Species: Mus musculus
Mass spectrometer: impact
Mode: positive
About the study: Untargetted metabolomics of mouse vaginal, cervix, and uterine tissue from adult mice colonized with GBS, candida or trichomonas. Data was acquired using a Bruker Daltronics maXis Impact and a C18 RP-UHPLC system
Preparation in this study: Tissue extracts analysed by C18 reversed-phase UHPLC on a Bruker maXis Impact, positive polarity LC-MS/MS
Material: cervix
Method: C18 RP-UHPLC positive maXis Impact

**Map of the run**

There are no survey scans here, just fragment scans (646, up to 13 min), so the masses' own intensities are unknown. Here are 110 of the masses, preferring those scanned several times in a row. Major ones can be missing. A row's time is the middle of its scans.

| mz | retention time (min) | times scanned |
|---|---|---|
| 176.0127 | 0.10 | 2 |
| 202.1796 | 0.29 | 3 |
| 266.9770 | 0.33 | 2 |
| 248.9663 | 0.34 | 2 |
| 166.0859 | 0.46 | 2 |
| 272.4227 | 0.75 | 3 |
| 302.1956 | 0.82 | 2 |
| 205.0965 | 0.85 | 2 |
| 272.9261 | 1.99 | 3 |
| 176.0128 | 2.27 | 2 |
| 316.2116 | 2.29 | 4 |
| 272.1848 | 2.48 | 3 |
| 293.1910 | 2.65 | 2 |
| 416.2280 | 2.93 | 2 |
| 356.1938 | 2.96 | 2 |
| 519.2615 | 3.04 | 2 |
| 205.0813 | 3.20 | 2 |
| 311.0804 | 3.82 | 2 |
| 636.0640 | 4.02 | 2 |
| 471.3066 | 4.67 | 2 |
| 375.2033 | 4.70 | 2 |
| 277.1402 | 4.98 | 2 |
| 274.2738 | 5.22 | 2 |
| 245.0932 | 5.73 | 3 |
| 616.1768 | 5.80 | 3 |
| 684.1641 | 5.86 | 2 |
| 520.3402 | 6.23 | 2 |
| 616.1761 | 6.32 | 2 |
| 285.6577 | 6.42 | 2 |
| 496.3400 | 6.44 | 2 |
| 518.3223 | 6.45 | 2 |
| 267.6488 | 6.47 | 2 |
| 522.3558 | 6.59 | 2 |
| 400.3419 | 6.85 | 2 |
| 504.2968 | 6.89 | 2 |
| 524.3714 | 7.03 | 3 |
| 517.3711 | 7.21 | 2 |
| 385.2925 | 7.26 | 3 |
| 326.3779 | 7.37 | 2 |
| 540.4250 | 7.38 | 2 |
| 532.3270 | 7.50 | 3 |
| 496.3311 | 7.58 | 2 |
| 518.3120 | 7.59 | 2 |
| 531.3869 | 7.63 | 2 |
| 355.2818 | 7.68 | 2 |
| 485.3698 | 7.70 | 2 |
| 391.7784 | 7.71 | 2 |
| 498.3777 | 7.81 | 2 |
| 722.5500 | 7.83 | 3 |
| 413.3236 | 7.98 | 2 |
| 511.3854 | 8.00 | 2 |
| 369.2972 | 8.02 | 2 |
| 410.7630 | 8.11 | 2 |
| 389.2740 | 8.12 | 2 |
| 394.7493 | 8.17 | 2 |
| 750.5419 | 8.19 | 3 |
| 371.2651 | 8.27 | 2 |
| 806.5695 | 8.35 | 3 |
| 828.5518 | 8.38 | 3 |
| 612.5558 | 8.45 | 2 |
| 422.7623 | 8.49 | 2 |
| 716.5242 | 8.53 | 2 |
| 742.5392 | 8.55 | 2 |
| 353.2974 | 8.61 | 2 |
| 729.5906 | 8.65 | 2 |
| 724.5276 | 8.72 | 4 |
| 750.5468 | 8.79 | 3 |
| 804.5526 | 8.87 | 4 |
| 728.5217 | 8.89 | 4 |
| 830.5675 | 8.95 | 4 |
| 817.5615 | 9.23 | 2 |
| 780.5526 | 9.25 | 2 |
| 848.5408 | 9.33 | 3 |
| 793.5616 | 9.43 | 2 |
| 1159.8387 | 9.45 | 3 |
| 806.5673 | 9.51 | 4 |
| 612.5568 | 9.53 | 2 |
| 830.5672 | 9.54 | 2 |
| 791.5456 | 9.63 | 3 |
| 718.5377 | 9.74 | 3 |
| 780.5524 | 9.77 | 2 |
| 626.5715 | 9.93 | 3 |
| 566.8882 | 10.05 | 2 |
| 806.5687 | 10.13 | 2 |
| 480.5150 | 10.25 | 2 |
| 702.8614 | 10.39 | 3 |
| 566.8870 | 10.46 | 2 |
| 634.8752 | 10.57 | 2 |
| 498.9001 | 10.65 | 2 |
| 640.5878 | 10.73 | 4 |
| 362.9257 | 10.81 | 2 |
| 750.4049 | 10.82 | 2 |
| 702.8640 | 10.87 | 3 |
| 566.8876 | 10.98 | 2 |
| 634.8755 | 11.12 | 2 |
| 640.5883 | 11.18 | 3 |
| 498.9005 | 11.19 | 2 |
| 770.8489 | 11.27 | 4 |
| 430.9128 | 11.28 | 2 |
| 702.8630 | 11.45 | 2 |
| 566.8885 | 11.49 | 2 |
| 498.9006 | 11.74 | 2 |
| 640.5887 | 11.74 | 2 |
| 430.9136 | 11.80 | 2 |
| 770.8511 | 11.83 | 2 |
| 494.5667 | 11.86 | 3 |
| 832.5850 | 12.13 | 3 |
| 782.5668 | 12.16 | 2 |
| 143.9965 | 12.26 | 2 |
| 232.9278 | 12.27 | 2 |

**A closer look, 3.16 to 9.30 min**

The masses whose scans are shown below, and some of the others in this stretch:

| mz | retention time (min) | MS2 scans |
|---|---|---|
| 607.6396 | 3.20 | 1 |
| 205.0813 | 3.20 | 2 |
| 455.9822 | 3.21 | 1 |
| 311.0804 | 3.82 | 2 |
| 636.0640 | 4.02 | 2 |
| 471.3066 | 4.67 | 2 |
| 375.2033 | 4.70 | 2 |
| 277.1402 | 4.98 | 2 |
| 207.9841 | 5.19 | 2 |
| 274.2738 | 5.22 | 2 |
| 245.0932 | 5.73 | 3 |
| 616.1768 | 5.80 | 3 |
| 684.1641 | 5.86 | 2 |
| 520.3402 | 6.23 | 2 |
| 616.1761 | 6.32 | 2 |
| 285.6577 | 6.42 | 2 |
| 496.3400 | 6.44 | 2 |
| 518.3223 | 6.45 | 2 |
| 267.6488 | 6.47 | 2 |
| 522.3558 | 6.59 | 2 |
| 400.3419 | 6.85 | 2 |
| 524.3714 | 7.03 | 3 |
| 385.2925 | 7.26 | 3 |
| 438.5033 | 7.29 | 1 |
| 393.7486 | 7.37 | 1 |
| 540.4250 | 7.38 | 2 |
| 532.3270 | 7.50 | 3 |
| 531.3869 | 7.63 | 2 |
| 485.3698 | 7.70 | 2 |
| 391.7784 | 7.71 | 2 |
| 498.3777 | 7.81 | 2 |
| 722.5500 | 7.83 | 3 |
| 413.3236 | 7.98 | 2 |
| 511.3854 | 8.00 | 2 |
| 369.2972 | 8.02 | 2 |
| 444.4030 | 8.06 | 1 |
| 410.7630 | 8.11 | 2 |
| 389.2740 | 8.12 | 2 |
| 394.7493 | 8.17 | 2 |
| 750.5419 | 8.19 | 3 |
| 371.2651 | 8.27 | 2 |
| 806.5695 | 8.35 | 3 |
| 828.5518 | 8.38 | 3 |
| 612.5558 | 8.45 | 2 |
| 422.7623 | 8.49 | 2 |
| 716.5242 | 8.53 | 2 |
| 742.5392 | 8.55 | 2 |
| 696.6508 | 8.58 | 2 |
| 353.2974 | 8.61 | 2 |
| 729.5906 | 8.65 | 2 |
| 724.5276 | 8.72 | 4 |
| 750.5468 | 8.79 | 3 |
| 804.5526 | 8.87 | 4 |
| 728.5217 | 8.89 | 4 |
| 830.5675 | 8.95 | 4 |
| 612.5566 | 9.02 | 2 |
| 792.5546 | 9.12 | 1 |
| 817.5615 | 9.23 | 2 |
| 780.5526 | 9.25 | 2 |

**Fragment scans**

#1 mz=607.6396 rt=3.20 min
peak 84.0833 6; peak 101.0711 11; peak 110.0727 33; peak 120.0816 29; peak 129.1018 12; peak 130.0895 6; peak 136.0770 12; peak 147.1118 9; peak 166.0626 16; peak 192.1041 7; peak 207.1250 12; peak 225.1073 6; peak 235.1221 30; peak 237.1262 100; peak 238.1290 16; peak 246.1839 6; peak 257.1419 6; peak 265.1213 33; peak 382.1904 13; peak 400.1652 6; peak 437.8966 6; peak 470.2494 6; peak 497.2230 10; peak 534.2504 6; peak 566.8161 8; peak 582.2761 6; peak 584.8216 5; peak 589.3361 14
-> No annotation.

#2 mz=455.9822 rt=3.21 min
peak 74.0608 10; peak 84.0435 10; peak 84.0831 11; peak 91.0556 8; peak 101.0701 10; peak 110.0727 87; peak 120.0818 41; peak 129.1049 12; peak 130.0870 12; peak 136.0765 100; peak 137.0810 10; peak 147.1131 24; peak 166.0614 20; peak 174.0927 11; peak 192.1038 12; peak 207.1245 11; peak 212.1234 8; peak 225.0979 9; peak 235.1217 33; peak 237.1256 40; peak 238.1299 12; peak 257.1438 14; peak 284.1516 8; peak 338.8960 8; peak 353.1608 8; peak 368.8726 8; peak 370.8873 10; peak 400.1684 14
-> Not annotated.

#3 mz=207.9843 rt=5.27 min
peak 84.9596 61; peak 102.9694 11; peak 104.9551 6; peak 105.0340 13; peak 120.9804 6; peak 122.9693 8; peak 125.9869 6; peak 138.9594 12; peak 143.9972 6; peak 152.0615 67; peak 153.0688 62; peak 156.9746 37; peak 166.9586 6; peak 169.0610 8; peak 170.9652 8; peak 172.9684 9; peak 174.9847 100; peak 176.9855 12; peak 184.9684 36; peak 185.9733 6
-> Likely inorganic or metal-containing ion. Estimated probability 0.80.

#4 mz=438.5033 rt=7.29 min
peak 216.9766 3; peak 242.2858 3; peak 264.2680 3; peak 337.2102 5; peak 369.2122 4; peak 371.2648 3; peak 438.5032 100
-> Best ion formula, uncertain: C30H64N+.

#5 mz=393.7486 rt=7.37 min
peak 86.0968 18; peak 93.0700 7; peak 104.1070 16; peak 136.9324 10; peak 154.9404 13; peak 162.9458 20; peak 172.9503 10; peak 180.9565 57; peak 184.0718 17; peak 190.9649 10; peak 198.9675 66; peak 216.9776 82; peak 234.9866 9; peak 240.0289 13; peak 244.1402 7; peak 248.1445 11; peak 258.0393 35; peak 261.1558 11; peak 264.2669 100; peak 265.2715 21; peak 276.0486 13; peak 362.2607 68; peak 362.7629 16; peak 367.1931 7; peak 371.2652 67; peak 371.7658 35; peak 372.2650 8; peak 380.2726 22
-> Unassigned.

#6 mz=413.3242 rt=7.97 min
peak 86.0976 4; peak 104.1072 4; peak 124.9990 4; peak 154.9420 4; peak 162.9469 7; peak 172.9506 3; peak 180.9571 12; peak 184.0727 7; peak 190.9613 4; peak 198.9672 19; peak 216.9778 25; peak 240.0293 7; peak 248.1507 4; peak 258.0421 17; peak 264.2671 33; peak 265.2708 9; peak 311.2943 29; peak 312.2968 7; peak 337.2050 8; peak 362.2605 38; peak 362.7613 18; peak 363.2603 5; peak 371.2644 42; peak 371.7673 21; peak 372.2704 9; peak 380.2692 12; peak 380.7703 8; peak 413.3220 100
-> Unknown.

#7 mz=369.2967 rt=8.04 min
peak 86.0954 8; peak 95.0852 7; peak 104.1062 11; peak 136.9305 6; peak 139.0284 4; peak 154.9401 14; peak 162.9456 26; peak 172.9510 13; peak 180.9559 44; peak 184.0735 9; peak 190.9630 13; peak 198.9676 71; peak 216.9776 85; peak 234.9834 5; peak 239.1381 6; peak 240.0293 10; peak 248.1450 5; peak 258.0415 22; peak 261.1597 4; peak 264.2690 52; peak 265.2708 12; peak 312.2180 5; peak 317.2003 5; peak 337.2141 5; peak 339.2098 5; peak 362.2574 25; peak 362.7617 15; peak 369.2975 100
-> Unassigned.

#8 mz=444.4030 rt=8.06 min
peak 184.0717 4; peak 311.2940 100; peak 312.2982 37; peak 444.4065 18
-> Best ion formula, uncertain: C26H54NO4+. A better scan would help confirm this. Estimated probability 0.64.
Assigned peaks: 311.2940 = C20H39O2+; 444.4065 = C26H54NO4+ precursor

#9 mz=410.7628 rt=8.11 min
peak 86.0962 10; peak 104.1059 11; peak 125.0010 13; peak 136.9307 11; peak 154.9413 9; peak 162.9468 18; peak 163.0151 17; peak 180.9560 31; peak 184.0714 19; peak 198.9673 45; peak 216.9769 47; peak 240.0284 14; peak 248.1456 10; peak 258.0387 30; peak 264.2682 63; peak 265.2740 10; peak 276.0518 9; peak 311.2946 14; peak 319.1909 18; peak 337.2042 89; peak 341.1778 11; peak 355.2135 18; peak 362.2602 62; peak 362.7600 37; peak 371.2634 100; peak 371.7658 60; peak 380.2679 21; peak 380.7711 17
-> Precursor loses CH4S to 362.7600.

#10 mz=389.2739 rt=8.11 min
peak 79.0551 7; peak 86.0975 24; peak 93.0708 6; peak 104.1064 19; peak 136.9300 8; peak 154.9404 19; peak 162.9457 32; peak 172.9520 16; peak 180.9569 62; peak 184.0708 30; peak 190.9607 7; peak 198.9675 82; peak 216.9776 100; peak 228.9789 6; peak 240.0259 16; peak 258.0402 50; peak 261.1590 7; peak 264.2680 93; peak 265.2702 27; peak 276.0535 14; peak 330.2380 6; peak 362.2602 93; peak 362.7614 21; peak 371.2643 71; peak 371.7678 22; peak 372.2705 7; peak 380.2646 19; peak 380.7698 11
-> Precursor loses H2O to 371.2643.

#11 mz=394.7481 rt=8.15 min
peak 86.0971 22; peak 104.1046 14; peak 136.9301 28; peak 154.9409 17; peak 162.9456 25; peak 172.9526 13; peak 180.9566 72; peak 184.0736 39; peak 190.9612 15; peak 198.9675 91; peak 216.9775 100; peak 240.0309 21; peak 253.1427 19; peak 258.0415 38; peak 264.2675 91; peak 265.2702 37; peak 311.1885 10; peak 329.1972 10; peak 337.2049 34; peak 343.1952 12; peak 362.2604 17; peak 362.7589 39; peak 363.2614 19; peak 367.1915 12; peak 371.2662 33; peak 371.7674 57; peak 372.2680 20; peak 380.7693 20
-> No confident match or formula.

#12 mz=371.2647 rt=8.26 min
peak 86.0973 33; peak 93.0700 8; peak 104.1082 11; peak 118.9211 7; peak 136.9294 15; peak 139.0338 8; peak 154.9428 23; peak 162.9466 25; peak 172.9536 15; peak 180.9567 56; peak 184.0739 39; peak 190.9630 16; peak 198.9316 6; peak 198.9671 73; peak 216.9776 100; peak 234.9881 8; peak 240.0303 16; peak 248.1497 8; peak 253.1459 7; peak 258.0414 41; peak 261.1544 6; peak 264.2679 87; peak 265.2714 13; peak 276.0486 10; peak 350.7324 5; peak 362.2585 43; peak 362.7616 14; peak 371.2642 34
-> Not annotated.

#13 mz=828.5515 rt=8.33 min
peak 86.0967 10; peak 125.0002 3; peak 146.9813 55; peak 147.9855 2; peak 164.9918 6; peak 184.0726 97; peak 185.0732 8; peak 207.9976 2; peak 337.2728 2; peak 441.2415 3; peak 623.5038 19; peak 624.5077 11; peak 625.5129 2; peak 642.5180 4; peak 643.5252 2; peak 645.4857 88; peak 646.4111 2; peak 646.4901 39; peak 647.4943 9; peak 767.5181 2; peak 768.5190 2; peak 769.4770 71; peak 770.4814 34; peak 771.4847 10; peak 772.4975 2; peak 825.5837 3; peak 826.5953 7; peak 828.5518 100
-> Best ion formula, uncertain: C46H80NNaO8P+. Estimated probability 0.89.
Assigned peaks: 86.0967 = C5H12N+; 146.9813 = C2H5NaO4P+; 164.9918 = C2H7NaO5P+; 769.4770 = C43H71NaO8P+; 828.5518 = C46H80NNaO8P+ precursor

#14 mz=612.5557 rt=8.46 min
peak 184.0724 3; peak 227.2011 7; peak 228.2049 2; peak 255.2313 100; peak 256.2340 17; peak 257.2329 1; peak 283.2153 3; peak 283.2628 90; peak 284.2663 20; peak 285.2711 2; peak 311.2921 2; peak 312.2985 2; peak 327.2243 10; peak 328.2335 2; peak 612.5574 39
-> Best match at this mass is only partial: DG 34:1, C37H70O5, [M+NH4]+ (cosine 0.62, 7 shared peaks). Tentative formulas, best first: C37H74NO5+ 0.69. Under C37H74NO5+: fragments: 283.2628 C18H35O2+, 255.2313 C16H31O2+, 227.2011 C14H27O2+.

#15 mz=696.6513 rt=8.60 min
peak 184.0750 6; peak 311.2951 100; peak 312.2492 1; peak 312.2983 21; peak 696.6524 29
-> Best ion formula, uncertain: C43H86NO5+. Estimated probability 0.61.
Assigned peaks: 311.2951 = C20H39O2+; 696.6524 = C43H86NO5+ precursor
Ranked candidates for C43H86NO5 [M]+: 2-hydroxyethyl-methyl-bis(2-octadecanoyloxyethyl)azanium, CCCCCCCCCCCCCCCCCC(=O)OCC[N+](C)(CCO)CCOC(=O)CCCCCCCCCCCCCCCCC, p=0.48; something else, p=0.52

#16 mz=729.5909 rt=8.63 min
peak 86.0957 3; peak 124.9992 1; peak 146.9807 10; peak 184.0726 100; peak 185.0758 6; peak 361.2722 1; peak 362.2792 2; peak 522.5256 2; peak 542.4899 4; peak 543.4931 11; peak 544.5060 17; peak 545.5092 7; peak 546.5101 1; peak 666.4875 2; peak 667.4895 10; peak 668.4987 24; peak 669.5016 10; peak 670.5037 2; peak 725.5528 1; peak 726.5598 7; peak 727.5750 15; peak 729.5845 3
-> Tentatively the lipid SM 36:2;O2 (C41H81N2O6P, [M+H]+). Estimated probability 0.61.
Assigned peaks: 184.0726 = C5H15NO4P+; 544.5060 = C36H66NO2+; 729.5845 = C41H82N2O6P+ precursor

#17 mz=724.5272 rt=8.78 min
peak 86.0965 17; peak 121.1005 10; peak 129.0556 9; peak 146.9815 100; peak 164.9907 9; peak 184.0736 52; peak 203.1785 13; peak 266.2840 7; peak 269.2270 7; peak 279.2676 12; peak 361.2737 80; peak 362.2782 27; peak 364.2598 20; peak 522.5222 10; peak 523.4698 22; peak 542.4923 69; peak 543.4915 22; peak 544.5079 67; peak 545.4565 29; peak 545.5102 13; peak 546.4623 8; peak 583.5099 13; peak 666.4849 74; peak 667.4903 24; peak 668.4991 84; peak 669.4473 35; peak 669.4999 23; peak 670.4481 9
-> Best ion formula, uncertain: C41H75NO7P+. Estimated probability 0.69.
Assigned peaks: 86.0965 = C5H12N+; 121.1005 = C9H13+; 129.0556 = C6H9O3+; 184.0736 = C5H15NO4P+; 203.1785 = C15H23+; 266.2840 = C18H36N+; 269.2270 = C20H29+; 279.2676 = C19H35O+; 361.2737 = C23H37O3+; 364.2598 = C18H39NO4P+; 522.5222 = C34H68NO2+; 523.4698 = C33H63O4+; 542.4923 = C36H64NO2+; 544.5079 = C36H66NO2+; 545.4565 = C35H61O4+; 583.5099 = C39H67O3+; 666.4849 = C38H69NO6P+; 668.4991 = C38H71NO6P+

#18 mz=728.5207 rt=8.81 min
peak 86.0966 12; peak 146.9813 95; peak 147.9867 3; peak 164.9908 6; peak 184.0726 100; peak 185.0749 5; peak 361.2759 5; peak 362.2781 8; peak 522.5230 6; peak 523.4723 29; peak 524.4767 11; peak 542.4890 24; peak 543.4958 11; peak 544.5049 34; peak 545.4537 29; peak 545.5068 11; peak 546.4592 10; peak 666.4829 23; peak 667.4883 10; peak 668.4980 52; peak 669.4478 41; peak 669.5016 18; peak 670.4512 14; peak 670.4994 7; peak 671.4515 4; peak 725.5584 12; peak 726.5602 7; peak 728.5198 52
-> Best ion formula, uncertain: C38H76NNaO8P+. Estimated probability 0.75. Likely class: Glycerophospholipids.
Assigned peaks: 86.0966 = C5H12N+; 146.9813 = C2H5NaO4P+; 164.9908 = C2H7NaO5P+; 522.5230 = C34H68NO2+; 543.4958 = C33H67O5+; 668.4980 = C36H72NNaO6P+; 669.4478 = C35H67NaO8P+; 728.5198 = C38H76NNaO8P+ precursor

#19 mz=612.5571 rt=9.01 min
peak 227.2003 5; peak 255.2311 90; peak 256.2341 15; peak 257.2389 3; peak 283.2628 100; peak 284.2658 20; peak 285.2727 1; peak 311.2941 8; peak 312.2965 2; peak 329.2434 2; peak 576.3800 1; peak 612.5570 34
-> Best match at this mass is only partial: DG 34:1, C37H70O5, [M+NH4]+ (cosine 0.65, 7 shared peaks). Tentative formulas, best first: C37H74NO5+ 0.60. Under C37H74NO5+: peaks explained: 311.2941 C20H39O2+, 283.2628 C18H35O2+, 255.2311 C16H31O2+, 227.2003 C14H27O2+.

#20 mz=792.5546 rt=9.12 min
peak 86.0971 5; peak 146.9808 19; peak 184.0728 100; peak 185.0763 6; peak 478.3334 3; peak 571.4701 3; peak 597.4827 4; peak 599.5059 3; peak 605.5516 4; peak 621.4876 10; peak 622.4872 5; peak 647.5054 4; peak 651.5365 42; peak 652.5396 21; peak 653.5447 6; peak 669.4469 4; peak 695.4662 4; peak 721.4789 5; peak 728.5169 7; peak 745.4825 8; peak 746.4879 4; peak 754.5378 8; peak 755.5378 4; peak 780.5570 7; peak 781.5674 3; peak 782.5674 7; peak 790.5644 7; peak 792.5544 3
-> Best ion formula, uncertain: C45H79NO8P+. Estimated probability 0.83. Likely class: Glycerophospholipids. A better scan would help confirm this.
Assigned peaks: 86.0971 = C5H12N+; 184.0728 = C5H15NO4P+; 651.5365 = C43H71O4+; 652.5396 = C39H75NO4P+; 721.4789 = C41H70O8P+; 728.5169 = C40H75NO8P+; 754.5378 = C42H77NO8P+; 792.5544 = C45H79NO8P+ precursor

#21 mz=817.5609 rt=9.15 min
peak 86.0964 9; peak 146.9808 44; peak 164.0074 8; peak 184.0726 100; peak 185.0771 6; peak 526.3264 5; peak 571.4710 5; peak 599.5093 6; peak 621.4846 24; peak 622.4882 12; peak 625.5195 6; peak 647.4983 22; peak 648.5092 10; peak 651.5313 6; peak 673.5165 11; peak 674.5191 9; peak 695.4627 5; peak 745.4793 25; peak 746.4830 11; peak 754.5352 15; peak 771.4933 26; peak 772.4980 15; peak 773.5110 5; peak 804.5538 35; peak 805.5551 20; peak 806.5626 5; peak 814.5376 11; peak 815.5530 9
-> Precursor loses C2H7N to 772.4980.

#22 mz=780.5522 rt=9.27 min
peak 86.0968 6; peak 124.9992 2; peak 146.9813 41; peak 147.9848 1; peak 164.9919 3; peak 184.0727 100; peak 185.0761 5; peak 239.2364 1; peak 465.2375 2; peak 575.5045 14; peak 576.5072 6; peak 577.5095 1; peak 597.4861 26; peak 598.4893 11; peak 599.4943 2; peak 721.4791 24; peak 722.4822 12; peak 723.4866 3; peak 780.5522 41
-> Best ion formula, uncertain: C42H80NNaO8P+. Estimated probability 0.62. Likely class: Glycerophospholipids.
Assigned peaks: 86.0968 = C5H12N+; 146.9813 = C2H5NaO4P+; 721.4791 = C39H71NaO8P+; 780.5522 = C42H80NNaO8P+ precursor

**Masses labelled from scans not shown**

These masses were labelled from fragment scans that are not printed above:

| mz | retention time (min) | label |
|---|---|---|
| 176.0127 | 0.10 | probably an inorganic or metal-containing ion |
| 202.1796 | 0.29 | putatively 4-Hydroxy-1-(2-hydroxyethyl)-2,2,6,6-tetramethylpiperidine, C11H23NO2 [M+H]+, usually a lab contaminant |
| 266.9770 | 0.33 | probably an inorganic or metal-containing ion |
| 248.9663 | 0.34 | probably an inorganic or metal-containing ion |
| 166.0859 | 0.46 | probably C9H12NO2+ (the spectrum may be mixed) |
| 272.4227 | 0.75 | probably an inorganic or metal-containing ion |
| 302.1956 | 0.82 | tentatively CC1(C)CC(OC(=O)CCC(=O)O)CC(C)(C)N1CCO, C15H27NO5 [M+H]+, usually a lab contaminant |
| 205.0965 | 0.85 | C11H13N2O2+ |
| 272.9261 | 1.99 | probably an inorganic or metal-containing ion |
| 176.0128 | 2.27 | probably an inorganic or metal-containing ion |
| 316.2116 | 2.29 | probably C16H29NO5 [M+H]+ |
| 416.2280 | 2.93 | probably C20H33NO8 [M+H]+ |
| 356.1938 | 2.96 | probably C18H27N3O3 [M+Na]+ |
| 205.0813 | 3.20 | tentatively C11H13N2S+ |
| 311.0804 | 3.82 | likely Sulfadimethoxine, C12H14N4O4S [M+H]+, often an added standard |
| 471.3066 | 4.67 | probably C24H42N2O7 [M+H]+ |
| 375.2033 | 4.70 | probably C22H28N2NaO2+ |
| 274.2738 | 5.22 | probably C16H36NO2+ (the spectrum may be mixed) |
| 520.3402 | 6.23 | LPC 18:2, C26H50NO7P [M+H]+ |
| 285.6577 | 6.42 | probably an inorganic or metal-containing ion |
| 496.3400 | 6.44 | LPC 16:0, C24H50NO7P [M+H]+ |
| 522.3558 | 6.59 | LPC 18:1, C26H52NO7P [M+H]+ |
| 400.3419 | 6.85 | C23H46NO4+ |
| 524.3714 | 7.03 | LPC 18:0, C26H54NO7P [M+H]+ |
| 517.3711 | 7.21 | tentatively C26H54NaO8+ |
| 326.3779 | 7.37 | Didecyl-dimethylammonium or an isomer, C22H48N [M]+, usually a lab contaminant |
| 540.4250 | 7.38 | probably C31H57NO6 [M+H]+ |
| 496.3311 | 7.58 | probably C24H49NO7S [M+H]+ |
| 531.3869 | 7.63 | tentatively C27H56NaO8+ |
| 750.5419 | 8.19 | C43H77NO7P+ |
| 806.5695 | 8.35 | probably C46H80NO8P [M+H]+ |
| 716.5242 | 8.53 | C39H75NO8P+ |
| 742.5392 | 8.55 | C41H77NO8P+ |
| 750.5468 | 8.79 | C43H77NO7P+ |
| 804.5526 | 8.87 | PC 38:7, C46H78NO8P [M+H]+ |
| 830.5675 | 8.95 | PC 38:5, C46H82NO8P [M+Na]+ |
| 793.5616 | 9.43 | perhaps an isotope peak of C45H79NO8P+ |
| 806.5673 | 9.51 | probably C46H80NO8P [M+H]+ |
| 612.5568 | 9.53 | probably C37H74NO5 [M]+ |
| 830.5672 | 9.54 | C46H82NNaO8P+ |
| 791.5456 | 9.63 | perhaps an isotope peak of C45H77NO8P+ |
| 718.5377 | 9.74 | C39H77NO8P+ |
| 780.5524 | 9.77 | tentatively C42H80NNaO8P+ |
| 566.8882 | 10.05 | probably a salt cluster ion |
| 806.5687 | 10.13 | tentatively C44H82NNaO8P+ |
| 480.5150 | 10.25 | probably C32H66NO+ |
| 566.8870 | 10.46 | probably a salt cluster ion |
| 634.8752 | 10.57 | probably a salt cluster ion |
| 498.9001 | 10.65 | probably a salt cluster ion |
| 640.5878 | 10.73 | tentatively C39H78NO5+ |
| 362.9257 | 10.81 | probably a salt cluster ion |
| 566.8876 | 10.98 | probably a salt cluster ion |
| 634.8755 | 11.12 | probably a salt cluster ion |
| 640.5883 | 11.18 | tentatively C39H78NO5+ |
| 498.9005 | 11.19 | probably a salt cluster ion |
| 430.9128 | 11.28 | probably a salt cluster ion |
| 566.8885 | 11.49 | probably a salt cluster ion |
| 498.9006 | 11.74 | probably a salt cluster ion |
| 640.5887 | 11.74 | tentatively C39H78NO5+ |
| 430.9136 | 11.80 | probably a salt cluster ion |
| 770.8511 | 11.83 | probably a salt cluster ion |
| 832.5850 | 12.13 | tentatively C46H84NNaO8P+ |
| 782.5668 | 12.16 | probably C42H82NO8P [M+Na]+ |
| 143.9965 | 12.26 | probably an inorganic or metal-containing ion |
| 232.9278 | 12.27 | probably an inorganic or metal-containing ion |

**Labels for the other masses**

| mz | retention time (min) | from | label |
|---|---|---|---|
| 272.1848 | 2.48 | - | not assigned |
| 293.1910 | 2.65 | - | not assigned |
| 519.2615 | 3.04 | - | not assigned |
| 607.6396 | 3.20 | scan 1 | not assigned |
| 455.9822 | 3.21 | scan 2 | not assigned |
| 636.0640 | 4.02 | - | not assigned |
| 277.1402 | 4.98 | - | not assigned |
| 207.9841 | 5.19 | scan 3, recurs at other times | probably an inorganic or metal-containing ion (perhaps background, or a peak's tail) |
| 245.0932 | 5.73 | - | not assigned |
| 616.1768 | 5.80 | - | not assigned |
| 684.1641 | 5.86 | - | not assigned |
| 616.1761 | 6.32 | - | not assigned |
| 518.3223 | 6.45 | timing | probably [M+Na]+ of the molecule that gives 496.3400 (LPC 16:0) |
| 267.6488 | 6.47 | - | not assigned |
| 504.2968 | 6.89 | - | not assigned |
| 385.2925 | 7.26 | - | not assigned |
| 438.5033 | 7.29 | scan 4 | tentatively C30H64N+ |
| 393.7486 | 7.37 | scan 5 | not assigned |
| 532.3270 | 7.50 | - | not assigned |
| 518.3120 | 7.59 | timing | probably [M+Na]+ of the molecule that gives 496.3311 (C24H49NO7S) |
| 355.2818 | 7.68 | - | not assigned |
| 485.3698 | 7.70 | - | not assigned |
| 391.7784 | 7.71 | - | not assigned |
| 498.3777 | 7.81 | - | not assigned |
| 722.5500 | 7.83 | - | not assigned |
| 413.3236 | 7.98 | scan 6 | not assigned |
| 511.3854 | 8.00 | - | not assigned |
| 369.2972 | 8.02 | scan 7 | not assigned |
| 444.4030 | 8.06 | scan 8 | tentatively C26H54NO4+ |
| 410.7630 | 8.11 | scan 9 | not assigned |
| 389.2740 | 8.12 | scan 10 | not assigned |
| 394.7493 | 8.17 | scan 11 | not assigned |
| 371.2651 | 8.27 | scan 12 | not assigned |
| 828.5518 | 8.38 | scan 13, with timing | probably [M+Na]+ of the molecule that gives 806.5695 (C46H80NO8P) |
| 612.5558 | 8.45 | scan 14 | not assigned |
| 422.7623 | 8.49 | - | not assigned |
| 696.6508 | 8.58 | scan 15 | tentatively C43H86NO5+ |
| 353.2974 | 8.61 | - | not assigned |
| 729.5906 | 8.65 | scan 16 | tentatively SM 36:2;O2, C41H81N2O6P [M+H]+ |
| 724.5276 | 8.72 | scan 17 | tentatively C41H75NO7P+ |
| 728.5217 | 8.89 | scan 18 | tentatively C38H76NNaO8P+ |
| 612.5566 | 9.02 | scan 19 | not assigned |
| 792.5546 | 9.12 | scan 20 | tentatively C45H79NO8P+ |
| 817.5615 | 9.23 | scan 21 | not assigned |
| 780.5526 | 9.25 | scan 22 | tentatively C42H80NNaO8P+ |
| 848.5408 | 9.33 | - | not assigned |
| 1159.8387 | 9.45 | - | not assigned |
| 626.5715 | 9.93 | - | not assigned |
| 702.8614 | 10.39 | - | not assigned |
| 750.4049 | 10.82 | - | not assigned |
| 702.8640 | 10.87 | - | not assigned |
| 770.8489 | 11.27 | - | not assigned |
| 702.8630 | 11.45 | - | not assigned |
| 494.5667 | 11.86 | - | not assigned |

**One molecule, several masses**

- At 6.44 min, 2 masses probably come from one molecule, LPC 16:0 (C24H50NO7P): 496.3400 [M+H]+ and 518.3223 [M+Na]+.
- At 7.58 min, 2 masses probably come from one molecule, C24H49NO7S: 496.3311 [M+H]+ and 518.3120 [M+Na]+.
- At 8.35 min, 2 masses probably come from one molecule, C46H80NO8P: 806.5695 [M+H]+ and 828.5518 [M+Na]+.